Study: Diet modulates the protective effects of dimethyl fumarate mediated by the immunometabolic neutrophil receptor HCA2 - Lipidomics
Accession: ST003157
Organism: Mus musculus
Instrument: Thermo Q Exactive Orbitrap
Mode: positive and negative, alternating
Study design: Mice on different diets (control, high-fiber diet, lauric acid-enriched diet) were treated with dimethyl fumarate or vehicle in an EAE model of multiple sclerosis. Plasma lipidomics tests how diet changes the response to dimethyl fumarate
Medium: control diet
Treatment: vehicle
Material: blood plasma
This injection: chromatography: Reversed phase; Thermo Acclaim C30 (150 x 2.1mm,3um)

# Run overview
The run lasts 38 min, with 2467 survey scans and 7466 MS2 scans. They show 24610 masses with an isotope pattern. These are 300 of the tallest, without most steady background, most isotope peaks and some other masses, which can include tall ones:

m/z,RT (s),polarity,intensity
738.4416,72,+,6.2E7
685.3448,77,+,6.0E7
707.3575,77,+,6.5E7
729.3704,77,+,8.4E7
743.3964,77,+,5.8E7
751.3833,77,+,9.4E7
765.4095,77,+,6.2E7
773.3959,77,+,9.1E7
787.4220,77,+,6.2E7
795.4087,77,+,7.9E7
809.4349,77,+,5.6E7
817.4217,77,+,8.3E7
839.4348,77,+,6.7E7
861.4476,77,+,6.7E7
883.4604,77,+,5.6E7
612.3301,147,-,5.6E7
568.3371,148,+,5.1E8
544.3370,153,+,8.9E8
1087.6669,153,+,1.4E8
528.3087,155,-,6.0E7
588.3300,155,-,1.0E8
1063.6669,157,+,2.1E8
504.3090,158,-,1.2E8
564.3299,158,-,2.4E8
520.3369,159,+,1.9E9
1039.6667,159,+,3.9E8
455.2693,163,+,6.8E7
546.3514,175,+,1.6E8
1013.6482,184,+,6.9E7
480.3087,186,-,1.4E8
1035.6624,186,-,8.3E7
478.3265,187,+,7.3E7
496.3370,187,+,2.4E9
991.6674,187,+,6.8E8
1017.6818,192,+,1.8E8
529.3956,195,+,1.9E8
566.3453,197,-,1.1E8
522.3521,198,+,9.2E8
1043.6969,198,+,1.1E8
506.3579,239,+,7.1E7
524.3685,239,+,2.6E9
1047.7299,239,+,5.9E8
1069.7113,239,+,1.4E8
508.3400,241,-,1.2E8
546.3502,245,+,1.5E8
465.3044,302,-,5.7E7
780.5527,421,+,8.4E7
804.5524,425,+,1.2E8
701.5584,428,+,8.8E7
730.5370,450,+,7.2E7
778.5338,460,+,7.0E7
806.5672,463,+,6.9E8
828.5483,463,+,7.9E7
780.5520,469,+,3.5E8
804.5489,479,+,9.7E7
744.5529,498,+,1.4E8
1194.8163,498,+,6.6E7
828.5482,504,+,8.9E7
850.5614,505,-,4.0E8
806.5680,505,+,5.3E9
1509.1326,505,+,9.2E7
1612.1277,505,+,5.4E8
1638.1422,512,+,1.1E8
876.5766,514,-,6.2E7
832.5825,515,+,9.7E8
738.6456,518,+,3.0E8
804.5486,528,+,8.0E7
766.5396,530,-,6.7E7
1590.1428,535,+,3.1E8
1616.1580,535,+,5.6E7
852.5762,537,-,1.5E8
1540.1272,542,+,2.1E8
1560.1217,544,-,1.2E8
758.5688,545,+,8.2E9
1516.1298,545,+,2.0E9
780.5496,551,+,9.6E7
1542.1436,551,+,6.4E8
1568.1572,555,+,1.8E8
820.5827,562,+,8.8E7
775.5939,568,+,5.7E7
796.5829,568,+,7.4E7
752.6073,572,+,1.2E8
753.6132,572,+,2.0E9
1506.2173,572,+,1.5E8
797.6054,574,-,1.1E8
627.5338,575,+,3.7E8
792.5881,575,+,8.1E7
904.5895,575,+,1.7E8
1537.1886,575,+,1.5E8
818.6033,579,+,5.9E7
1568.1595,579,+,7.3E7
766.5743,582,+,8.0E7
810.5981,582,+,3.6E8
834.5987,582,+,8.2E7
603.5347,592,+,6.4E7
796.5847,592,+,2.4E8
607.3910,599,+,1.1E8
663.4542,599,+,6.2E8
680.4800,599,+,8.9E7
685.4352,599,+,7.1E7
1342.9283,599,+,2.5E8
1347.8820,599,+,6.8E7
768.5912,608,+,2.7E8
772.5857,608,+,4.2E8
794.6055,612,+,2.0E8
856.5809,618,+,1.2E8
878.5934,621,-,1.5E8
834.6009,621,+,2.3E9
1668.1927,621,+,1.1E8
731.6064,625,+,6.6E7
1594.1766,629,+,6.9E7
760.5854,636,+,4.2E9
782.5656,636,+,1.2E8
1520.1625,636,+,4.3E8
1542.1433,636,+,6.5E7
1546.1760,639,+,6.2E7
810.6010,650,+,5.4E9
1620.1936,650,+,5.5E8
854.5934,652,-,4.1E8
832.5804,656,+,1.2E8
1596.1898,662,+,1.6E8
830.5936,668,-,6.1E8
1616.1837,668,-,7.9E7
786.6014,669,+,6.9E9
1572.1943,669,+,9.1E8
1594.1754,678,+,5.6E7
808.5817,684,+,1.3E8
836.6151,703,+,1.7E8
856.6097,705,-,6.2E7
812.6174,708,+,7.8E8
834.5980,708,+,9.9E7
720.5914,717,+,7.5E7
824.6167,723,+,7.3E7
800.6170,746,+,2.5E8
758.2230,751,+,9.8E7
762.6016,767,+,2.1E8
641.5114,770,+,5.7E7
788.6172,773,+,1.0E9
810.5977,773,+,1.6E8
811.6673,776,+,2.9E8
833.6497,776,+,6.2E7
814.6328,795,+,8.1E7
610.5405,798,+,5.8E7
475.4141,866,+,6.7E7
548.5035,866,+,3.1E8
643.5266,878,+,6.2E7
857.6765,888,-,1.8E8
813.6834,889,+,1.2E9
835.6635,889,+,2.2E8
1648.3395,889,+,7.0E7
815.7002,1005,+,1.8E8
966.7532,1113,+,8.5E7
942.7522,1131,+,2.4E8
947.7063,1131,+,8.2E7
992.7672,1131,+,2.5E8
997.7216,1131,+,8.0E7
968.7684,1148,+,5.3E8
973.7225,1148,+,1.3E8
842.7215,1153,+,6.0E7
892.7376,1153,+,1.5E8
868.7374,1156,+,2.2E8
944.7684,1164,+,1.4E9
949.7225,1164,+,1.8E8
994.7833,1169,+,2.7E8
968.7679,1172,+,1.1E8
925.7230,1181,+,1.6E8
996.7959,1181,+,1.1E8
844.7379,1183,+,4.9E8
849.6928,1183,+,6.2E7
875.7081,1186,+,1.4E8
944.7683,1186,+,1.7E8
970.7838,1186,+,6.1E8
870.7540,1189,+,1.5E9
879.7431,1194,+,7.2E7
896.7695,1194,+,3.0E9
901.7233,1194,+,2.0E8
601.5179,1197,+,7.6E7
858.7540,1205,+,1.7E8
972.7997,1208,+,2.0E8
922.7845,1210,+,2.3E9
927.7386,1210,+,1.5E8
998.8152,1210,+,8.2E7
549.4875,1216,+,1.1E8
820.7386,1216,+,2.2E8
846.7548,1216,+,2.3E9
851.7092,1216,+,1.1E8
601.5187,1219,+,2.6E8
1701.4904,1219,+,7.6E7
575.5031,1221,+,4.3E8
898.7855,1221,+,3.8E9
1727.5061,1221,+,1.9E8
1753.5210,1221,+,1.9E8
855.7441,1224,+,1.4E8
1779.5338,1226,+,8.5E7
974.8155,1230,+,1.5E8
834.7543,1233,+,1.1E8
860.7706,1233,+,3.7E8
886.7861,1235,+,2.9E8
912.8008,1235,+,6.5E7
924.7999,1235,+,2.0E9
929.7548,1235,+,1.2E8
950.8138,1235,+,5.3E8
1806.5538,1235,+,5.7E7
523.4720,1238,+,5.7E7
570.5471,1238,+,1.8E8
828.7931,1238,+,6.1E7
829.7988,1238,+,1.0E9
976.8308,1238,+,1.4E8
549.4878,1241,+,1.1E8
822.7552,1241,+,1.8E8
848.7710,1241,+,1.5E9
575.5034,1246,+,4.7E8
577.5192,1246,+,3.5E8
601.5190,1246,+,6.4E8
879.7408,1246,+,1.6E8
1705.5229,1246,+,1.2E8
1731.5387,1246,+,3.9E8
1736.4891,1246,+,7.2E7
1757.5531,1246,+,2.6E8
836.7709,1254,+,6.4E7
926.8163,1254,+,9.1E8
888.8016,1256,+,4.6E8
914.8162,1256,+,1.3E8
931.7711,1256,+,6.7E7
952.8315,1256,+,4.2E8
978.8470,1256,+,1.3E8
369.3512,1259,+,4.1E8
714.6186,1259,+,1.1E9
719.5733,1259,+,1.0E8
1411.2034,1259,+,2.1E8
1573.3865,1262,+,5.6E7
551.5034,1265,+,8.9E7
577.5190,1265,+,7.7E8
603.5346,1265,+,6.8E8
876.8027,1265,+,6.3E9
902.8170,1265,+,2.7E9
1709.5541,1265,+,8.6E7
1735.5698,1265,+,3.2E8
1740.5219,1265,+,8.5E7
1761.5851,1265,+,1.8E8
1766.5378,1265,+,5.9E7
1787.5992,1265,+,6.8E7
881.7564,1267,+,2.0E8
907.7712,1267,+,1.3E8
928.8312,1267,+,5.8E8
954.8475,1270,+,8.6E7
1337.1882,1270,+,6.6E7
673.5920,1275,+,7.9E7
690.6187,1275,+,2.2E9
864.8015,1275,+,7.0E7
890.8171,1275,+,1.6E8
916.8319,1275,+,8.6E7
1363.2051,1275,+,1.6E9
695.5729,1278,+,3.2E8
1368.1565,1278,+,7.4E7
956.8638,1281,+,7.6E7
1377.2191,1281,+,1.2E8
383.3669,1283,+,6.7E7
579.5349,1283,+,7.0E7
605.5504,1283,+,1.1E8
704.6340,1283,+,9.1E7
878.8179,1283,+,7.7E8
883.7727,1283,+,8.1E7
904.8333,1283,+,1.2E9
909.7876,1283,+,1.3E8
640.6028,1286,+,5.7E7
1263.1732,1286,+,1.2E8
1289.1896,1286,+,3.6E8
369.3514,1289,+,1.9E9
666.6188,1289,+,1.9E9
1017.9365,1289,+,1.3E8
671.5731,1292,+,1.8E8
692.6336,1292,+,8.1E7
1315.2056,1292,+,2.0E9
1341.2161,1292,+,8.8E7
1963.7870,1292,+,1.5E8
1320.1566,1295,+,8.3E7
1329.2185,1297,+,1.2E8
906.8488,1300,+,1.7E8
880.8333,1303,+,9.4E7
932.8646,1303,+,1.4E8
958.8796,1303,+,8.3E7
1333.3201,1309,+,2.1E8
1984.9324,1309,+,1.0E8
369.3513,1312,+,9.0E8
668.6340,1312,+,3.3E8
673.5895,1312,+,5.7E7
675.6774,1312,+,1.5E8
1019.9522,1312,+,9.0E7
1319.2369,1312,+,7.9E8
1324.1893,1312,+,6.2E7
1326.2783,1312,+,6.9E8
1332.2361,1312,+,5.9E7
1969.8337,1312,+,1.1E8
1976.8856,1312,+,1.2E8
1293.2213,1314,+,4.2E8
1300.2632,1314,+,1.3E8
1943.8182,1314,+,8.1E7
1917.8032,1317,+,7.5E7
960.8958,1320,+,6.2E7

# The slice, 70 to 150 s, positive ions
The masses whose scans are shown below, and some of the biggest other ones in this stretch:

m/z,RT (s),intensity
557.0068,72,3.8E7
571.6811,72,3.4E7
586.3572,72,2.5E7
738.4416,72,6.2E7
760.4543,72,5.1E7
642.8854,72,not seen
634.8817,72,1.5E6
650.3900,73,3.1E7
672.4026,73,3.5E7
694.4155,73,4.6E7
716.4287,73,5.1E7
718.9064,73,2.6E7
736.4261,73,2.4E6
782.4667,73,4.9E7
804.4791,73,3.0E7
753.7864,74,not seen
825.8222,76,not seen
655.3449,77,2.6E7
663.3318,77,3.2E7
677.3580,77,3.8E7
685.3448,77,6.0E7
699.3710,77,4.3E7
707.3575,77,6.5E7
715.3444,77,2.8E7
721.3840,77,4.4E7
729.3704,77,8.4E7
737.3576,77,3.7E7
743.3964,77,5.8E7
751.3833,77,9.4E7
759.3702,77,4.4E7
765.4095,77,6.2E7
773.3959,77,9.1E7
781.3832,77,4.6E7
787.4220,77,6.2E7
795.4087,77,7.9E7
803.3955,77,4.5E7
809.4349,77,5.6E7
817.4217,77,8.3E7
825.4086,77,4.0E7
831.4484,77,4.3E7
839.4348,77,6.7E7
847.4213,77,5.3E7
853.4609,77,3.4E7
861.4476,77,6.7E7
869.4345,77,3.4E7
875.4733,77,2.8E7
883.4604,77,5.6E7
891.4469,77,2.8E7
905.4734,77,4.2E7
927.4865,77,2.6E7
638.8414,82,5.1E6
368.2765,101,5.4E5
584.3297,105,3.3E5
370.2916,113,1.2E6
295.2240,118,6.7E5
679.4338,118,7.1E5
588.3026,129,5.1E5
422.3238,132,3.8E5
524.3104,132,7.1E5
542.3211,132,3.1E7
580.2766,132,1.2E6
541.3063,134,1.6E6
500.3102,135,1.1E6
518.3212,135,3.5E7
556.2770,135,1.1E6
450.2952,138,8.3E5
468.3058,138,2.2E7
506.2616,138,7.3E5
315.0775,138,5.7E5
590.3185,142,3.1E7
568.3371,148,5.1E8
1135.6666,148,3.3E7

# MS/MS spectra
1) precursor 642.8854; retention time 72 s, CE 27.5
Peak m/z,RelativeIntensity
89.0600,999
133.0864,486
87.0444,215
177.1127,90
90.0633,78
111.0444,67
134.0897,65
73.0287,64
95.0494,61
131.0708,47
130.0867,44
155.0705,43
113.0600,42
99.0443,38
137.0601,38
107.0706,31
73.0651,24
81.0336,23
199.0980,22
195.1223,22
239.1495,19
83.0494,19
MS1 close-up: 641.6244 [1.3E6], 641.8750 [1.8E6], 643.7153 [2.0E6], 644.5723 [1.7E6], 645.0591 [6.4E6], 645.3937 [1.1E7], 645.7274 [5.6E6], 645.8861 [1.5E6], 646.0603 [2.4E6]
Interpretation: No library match. Formula: undetermined. Low-mass fragments fit 89.0600 C4H9O2+, 87.0444 C4H7O2+, 73.0287 C3H5O2+.

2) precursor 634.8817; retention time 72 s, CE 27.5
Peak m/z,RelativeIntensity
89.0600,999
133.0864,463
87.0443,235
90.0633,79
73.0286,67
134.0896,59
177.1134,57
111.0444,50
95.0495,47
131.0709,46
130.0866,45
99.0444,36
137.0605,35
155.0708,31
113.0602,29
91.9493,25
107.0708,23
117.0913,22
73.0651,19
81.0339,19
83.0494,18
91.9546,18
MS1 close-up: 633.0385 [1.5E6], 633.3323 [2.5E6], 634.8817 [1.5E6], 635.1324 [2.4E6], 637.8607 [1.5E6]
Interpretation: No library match. Formula: undetermined. Low-mass fragments fit 89.0600 C4H9O2+, 87.0443 C4H7O2+, 73.0286 C3H5O2+. The spectrum may be mixed.

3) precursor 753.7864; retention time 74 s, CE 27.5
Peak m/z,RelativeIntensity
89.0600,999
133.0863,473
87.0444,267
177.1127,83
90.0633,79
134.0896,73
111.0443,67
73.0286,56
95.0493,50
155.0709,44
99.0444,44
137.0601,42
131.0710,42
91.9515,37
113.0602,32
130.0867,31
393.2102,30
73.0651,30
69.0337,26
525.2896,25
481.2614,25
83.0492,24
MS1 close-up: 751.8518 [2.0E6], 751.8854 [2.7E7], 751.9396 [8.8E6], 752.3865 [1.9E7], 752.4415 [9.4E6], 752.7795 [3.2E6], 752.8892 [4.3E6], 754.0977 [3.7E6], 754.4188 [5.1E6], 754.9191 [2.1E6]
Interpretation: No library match. Formula: undetermined. Low-mass fragments fit 89.0600 C4H9O2+, 87.0444 C4H7O2+, 73.0286 C3H5O2+.

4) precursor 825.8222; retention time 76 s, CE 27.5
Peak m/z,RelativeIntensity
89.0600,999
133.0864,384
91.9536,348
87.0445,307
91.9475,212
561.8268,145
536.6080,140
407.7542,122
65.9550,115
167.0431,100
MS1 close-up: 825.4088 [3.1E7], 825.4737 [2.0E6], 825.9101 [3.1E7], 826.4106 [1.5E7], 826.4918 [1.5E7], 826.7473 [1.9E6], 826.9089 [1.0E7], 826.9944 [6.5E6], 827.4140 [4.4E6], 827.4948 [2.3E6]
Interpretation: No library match. Formula: undetermined. Low-mass fragments fit 89.0600 C4H9O2+, 87.0445 C4H7O2+.

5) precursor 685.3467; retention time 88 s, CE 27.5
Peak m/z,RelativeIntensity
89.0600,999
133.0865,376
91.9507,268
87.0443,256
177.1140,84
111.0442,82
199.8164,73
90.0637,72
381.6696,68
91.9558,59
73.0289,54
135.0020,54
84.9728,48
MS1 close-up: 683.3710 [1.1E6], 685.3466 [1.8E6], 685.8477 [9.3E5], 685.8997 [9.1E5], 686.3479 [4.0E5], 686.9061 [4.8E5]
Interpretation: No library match. Formula: undetermined. Low-mass fragments fit 89.0600 C4H9O2+, 87.0443 C4H7O2+, 73.0289 C3H5O2+.

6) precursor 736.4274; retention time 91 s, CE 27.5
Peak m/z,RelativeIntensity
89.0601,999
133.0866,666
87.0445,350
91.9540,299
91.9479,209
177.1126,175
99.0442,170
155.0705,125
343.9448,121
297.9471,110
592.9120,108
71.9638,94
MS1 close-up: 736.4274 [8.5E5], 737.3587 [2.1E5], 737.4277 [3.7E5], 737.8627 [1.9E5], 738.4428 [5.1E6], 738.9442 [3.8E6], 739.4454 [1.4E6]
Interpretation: Likely formula C32H62O17 ([M+NH4]+, ion C32H66NO17+). A better scan would help confirm this. Estimated probability 0.78.
Peak formulas, by exact mass: 177.1126 C8H17O4+; 155.0705 C8H11O3+; 133.0866 C6H13O3+; 99.0442 C5H7O2+; 89.0601 C4H9O2+; 87.0445 C4H7O2+

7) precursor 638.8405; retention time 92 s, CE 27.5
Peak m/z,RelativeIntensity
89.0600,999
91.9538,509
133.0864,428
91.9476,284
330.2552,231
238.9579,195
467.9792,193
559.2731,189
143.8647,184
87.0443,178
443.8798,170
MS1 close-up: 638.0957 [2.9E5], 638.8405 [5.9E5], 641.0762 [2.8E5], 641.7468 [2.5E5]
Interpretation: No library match. Formula: undetermined. Low-mass fragments fit 89.0600 C4H9O2+, 87.0443 C4H7O2+.

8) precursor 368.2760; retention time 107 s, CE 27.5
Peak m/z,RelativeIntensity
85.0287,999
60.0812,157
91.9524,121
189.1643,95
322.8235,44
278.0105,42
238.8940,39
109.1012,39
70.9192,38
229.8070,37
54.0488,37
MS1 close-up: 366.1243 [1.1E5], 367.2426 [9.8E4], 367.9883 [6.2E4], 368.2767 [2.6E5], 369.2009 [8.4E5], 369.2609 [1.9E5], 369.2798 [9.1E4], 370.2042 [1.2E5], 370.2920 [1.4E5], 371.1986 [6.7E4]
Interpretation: Composition C21H38NO4+; not identified further. Estimated probability 1.00. Likely class: Fatty Acyls.
Peak formulas, by exact mass: 189.1643 C14H21+ loss of C7H17NO4; 85.0287 C4H5O2+; 60.0812 C3H10N+

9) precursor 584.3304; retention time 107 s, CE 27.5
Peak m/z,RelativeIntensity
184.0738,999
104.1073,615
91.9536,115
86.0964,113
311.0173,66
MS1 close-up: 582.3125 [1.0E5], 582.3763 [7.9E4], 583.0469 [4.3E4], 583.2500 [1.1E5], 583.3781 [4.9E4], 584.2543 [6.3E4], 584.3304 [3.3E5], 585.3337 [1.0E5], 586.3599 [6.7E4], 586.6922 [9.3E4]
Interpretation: A weak lead: LPC 22:6;O, C30H50NO8P, [M+H]+. Estimated probability 0.56.
Peak formulas, by exact mass: 184.0738 C5H15NO4P+; 104.1073 C5H14NO+; 86.0964 C5H12N+

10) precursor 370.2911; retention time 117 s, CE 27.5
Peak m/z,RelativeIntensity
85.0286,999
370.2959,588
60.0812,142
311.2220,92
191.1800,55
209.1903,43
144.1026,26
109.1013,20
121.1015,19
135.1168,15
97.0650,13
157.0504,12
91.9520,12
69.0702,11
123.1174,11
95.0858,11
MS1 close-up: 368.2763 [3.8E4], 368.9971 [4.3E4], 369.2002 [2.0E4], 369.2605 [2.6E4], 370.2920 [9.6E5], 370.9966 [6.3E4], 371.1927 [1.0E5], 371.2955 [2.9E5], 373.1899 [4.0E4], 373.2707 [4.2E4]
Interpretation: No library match. Formula: undetermined. Low-mass fragments fit 85.0286 C4H5O2+, 60.0812 C3H10N+.

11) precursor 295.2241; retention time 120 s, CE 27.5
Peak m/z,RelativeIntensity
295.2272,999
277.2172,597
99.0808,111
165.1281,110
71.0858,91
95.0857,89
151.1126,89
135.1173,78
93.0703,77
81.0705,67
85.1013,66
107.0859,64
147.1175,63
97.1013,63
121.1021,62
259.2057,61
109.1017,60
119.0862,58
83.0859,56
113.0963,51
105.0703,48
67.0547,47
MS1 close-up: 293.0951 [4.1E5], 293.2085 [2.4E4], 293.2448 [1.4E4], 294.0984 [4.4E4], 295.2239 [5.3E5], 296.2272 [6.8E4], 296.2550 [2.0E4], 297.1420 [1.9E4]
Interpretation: Composition C18H31O3+; not identified further. Estimated probability 1.00.
Peak formulas, by exact mass: 295.2272 C18H31O3+ (precursor); 277.2172 C18H29O2+ loss of H2O; 259.2057 C18H27O+ loss of 2 H2O; 165.1281 C11H17O+ loss of C7H14O2; 151.1126 C10H15O+ loss of C8H16O2; 147.1175 C11H15+ loss of C7H16O3; 135.1173 C10H15+ loss of C8H16O3; 121.1021 C9H13+ loss of C9H18O3; 119.0862 C9H11+ loss of C9H20O3; 113.0963 C7H13O+ loss of C11H18O2; 109.1017 C8H13+ loss of C10H18O3; 107.0859 C8H11+ loss of C10H20O3; 105.0703 C8H9+ loss of C10H22O3; 99.0808 C6H11O+ loss of C12H20O2; 97.1013 C7H13+ loss of C11H18O3; 95.0857 C7H11+; 93.0703 C7H9+; 85.1013 C6H13+; 83.0859 C6H11+; 81.0705 C6H9+; 71.0858 C5H11+; 67.0547 C5H7+

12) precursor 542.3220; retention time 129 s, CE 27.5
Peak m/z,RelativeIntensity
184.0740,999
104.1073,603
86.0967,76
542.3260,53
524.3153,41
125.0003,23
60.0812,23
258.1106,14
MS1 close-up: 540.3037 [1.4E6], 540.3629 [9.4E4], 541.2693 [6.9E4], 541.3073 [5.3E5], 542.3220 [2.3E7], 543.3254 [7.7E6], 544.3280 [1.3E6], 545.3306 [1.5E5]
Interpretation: Level 3: LPC 20:5 | C28H48NO7P | [M+H]+. The chain is known only by its carbons and double bonds.
Peak formulas, by exact mass: 542.3260 C28H49NO7P+ (precursor); 524.3153 C28H47NO6P+ loss of H2O; 184.0740 C5H15NO4P+; 104.1073 C5H14NO+; 86.0967 C5H12N+

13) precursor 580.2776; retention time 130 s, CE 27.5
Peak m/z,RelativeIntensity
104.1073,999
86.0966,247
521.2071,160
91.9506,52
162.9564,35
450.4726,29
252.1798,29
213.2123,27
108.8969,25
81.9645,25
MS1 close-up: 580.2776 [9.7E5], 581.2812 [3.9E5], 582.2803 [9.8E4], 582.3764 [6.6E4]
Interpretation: Comes out with scan 12, and together they fit one molecule, C28H48NO7P, as [M+H]+ there and [M+K]+ here. A weak lead: LPC 20:5, C28H48NO7P, [M+K]+. Estimated probability 0.59.
Peak formulas, by exact mass: 521.2071 C25H39KO7P+ loss of C3H9N; 104.1073 C5H14NO+; 86.0966 C5H12N+

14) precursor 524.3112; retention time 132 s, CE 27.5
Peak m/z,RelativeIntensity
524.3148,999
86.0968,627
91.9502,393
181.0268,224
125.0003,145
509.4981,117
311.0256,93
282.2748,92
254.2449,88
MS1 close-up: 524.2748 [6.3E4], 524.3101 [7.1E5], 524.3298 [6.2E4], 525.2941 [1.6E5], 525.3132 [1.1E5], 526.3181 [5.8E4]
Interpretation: Appears at about the same time as scan 12, and the two masses fit one molecule, C28H48NO7P, as [M+H]+ there and [M+H-H2O]+ here. So this ion is probably C28H47NO6P+.
Peak formulas, by exact mass: 524.3148 C28H47NO6P+ (precursor); 181.0268 C5H10O5P+; 125.0003 C2H6O4P+; 86.0968 C5H12N+

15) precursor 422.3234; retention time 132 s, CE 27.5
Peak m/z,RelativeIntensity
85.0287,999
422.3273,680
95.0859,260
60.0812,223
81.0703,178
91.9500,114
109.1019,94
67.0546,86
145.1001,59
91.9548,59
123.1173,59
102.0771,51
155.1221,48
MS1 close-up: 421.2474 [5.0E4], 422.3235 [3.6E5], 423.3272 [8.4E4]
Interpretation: Composition C25H44NO4+; not identified further. Estimated probability 1.00. Likely class: Fatty Acyls.
Peak formulas, by exact mass: 422.3273 C25H44NO4+ (precursor); 123.1173 C9H15+; 109.1019 C8H13+; 95.0859 C7H11+; 85.0287 C4H5O2+; 81.0703 C6H9+; 67.0546 C5H7+; 60.0812 C3H10N+

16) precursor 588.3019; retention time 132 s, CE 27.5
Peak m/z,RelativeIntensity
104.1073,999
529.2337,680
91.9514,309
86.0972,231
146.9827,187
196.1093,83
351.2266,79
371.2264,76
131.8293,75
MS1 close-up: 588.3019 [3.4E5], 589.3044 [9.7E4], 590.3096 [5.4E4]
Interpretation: A weak lead: LPC 22:7, C30H48NO7P, [M+Na]+. Estimated probability 0.58.
Peak formulas, by exact mass: 529.2337 C27H39NaO7P+ loss of C3H9N; 146.9827 C2H5NaO4P+; 104.1073 C5H14NO+; 86.0972 C5H12N+

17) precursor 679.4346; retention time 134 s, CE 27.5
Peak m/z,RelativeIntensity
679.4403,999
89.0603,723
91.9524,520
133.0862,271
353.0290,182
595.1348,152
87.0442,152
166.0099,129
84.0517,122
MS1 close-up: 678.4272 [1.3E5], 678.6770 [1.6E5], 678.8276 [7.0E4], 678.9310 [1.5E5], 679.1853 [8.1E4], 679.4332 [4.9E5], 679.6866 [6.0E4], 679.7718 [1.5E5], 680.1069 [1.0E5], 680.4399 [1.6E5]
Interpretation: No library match. Formula: undetermined. Low-mass fragments fit 89.0603 C4H9O2+, 87.0442 C4H7O2+.

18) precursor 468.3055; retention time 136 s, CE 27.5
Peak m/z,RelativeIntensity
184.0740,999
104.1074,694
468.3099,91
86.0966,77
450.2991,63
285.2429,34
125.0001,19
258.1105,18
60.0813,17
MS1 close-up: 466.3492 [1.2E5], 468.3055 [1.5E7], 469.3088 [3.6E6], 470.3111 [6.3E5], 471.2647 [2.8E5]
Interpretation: LPC 14:0, C22H46NO7P, [M+H]+; lysophosphatidylcholine by its class-specific fragments.
Peak formulas, by exact mass: 468.3099 C22H47NO7P+ (precursor); 450.2991 C22H45NO6P+ loss of H2O; 184.0740 C5H15NO4P+; 104.1074 C5H14NO+; 86.0966 C5H12N+

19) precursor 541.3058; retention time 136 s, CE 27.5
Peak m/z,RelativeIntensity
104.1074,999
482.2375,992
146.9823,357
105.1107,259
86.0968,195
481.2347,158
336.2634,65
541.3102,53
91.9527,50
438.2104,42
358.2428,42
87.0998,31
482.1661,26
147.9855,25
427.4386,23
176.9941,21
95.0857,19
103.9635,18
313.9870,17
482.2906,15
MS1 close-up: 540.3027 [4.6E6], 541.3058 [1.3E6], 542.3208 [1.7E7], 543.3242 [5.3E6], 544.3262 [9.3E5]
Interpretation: A weak lead: LPC 18:3, C26H48NO7P, [M+Na]+. What was isolated is the M+1 isotope of that ion. Estimated probability 0.52.

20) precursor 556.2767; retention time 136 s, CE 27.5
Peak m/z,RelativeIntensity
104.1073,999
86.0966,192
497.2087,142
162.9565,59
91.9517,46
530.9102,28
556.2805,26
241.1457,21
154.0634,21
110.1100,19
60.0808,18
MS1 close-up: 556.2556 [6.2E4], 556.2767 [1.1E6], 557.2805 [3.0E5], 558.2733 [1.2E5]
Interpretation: Probably LPC 18:3, C26H48NO7P, as [M+K]+. Estimated probability 0.73.
Peak formulas, by exact mass: 556.2805 C26H48KNO7P+ (precursor); 497.2087 C23H39KO7P+ loss of C3H9N; 162.9565 C2H5KO4P+; 104.1073 C5H14NO+; 86.0966 C5H12N+

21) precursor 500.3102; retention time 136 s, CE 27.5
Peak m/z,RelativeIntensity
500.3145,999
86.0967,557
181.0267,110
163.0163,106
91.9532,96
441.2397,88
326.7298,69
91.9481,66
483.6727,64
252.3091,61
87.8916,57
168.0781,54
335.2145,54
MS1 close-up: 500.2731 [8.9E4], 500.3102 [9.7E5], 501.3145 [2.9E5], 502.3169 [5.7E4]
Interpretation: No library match. Formula candidates: C26H47NO6P+ 0.10. Mass differences fit C3H9N to 441.2397. Low-mass fragments fit 86.0967 C5H12N+.

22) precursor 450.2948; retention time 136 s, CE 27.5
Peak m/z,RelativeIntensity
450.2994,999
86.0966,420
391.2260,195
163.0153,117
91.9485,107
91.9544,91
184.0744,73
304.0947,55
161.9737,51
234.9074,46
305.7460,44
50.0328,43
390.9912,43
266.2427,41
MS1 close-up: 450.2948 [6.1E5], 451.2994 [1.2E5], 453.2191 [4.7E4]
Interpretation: Composition C22H45NO6P+; not identified further. Estimated probability 0.96. Likely class: Glycerophospholipids. A better scan would help confirm this.
Peak formulas, by exact mass: 450.2994 C22H45NO6P+ (precursor); 391.2260 C19H36O6P+ loss of C3H9N; 184.0744 C5H15NO4P+; 163.0153 C5H8O4P+; 86.0966 C5H12N+

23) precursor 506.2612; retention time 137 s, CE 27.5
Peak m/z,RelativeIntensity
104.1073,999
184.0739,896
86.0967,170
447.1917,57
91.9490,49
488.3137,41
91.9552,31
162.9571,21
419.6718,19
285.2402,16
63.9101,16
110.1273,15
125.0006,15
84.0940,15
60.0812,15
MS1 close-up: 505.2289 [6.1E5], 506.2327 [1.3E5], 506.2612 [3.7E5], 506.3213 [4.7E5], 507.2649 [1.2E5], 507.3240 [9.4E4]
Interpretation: Comes out with scan 18, and the two masses fit one molecule, C22H46NO7P, as [M+H]+ there and [M+K]+ here. A weak lead: LPC 14:0, C22H46NO7P, [M+K]+. A better scan would help confirm this. Estimated probability 0.59. The spectrum may be mixed.
Peak formulas, by exact mass: 447.1917 C19H37KO7P+ loss of C3H9N; 104.1073 C5H14NO+; 86.0967 C5H12N+

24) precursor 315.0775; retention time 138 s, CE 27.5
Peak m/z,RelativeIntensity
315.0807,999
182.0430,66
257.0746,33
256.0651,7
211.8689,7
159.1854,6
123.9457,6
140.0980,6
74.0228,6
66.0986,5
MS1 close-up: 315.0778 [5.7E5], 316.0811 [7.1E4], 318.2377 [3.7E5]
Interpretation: [M+Na]+ of C10H16N2O8; best candidate, uncertain: EDTA, O=C(O)CN(CCN(CC(=O)O)CC(=O)O)CC(=O)O. Estimated probability 0.56.
Possible structures for C10H16N2O8 [M+Na]+ (probability): EDTA, O=C(O)CN(CCN(CC(=O)O)CC(=O)O)CC(=O)O: 0.56; none of these: 0.44
Peak formulas, by exact mass: 315.0807 C10H16N2NaO8+ (precursor); 257.0746 C8H14N2NaO6+ loss of C2H2O2; 182.0430 C6H9NNaO4+ loss of C4H7NO4; 74.0228 C2H4NO2+

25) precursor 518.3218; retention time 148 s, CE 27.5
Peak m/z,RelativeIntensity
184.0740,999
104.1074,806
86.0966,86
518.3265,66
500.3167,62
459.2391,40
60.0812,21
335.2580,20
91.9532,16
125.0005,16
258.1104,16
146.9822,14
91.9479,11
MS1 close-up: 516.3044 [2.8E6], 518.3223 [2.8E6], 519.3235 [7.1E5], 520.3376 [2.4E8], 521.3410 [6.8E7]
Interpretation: Comes out with scan 20, and the two masses fit one molecule, C26H48NO7P, as [M+K]+ there and [M+H]+ here. lysophosphatidylcholine; LPC 18:3; C26H48NO7P; [M+H]+. The chain is known only by its carbons and double bonds.
Peak formulas, by exact mass: 518.3265 C26H49NO7P+ (precursor); 500.3167 C26H47NO6P+ loss of H2O; 184.0740 C5H15NO4P+; 104.1074 C5H14NO+; 86.0966 C5H12N+

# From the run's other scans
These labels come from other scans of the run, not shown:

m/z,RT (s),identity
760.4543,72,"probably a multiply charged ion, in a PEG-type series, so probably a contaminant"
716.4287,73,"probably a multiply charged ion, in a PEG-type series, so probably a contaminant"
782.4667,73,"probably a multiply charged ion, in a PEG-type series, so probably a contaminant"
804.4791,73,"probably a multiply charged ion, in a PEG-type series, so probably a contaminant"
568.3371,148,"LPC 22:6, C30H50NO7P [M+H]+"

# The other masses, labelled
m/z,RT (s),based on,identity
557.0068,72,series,"probably a PEG-type polymer or detergent, in a series 44.026 Da apart in neutral mass"
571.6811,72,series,"probably a PEG-type polymer or detergent, in a series 44.026 Da apart in neutral mass"
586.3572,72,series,"probably a PEG-type polymer or detergent, in a series 44.026 Da apart in neutral mass"
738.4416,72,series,"probably a PEG-type polymer or detergent, in a series 44.026 Da apart in neutral mass"
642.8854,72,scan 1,not assigned
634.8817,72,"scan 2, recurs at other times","not assigned (perhaps background, or a peak's tail)"
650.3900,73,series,"probably a PEG-type polymer or detergent, in a series 44.026 Da apart in neutral mass"
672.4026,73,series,"probably a PEG-type polymer or detergent, in a series 44.026 Da apart in neutral mass"
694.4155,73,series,"probably a PEG-type polymer or detergent, in a series 44.026 Da apart in neutral mass"
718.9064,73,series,"probably a PEG-type polymer or detergent, in a series 44.026 Da apart in neutral mass"
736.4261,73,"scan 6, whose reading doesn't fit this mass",not assigned
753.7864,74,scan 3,not assigned
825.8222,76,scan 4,not assigned
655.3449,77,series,"probably a PEG-type polymer or detergent, in a series 44.026 Da apart in neutral mass"
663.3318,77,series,"probably a PEG-type polymer or detergent, in a series 44.026 Da apart in neutral mass"
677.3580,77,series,"probably a PEG-type polymer or detergent, in a series 44.026 Da apart in neutral mass"
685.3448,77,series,"probably a PEG-type polymer or detergent, in a series 44.026 Da apart in neutral mass"
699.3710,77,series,"probably a PEG-type polymer or detergent, in a series 44.026 Da apart in neutral mass"
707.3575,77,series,"probably a PEG-type polymer or detergent, in a series 44.026 Da apart in neutral mass"
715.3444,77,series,"probably a PEG-type polymer or detergent, in a series 44.026 Da apart in neutral mass"
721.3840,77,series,"probably a PEG-type polymer or detergent, in a series 44.026 Da apart in neutral mass"
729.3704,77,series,"probably a PEG-type polymer or detergent, in a series 44.026 Da apart in neutral mass"
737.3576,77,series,"probably a PEG-type polymer or detergent, in a series 44.026 Da apart in neutral mass"
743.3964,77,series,"probably a PEG-type polymer or detergent, in a series 44.026 Da apart in neutral mass"
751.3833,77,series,"probably a PEG-type polymer or detergent, in a series 44.026 Da apart in neutral mass"
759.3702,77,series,"probably a PEG-type polymer or detergent, in a series 44.026 Da apart in neutral mass"
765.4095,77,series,"probably a PEG-type polymer or detergent, in a series 44.026 Da apart in neutral mass"
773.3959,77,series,"probably a PEG-type polymer or detergent, in a series 44.026 Da apart in neutral mass"
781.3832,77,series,"probably a PEG-type polymer or detergent, in a series 44.026 Da apart in neutral mass"
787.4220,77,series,"probably a PEG-type polymer or detergent, in a series 44.026 Da apart in neutral mass"
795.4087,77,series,"probably a PEG-type polymer or detergent, in a series 44.026 Da apart in neutral mass"
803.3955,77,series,"probably a PEG-type polymer or detergent, in a series 44.026 Da apart in neutral mass"
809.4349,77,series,"probably a PEG-type polymer or detergent, in a series 44.026 Da apart in neutral mass"
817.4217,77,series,"probably a PEG-type polymer or detergent, in a series 44.026 Da apart in neutral mass"
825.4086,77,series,"probably a PEG-type polymer or detergent, in a series 44.026 Da apart in neutral mass"
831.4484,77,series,"probably a PEG-type polymer or detergent, in a series 44.026 Da apart in neutral mass"
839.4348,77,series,"probably a PEG-type polymer or detergent, in a series 44.026 Da apart in neutral mass"
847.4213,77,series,"probably a PEG-type polymer or detergent, in a series 44.026 Da apart in neutral mass"
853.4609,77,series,"probably a PEG-type polymer or detergent, in a series 44.026 Da apart in neutral mass"
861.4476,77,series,"probably a PEG-type polymer or detergent, in a series 44.026 Da apart in neutral mass"
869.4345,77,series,"probably a PEG-type polymer or detergent, in a series 44.026 Da apart in neutral mass"
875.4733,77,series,"probably a PEG-type polymer or detergent, in a series 44.026 Da apart in neutral mass"
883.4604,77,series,"probably a PEG-type polymer or detergent, in a series 44.026 Da apart in neutral mass"
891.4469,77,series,"probably a PEG-type polymer or detergent, in a series 44.026 Da apart in neutral mass"
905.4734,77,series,"probably a PEG-type polymer or detergent, in a series 44.026 Da apart in neutral mass"
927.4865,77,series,"probably a PEG-type polymer or detergent, in a series 44.026 Da apart in neutral mass"
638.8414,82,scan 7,not assigned
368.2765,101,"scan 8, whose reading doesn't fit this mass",not assigned
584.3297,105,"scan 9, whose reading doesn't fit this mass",not assigned
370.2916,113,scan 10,not assigned
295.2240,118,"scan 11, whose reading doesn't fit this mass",not assigned
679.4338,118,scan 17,not assigned
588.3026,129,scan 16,"tentatively LPC 22:7, C30H48NO7P [M+Na]+"
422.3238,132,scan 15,C25H44NO4+
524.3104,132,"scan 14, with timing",probably [M+H-H2O]+ of the molecule that gives 542.3211 (LPC 20:5)
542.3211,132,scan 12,"LPC 20:5, C28H48NO7P [M+H]+"
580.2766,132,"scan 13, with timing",probably [M+K]+ of the molecule that gives 542.3211 (LPC 20:5)
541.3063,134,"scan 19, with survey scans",probably an isotope peak of 540.3030
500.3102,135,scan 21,not assigned
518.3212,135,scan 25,"LPC 18:3, C26H48NO7P [M+H]+"
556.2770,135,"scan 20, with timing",probably [M+K]+ of the molecule that gives 518.3212 (LPC 18:3)
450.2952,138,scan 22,probably C22H45NO6P+
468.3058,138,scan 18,"LPC 14:0, C22H46NO7P [M+H]+"
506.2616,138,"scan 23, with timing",probably [M+K]+ of the molecule that gives 468.3058 (LPC 14:0)
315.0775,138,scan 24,"tentatively EDTA, C10H16N2O8 [M+Na]+, usually a lab contaminant"
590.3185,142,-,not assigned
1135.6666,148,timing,probably [2M+H]+ of the molecule that gives 568.3371 (LPC 22:6)

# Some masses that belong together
- At 132 s, 3 masses probably come from one molecule, LPC 20:5 (C28H48NO7P): 542.3211 [M+H]+, 580.2766 [M+K]+ and 524.3104 [M+H-H2O]+.
- At 135 s, 2 masses probably come from one molecule, LPC 18:3 (C26H48NO7P): 518.3212 [M+H]+ and 556.2770 [M+K]+.
- At 138 s, 2 masses probably come from one molecule, LPC 14:0 (C22H46NO7P): 468.3058 [M+H]+ and 506.2616 [M+K]+.
- At 148 s, 2 masses probably come from one molecule, LPC 22:6 (C30H50NO7P): 568.3371 [M+H]+ and 1135.6666 [2M+H]+.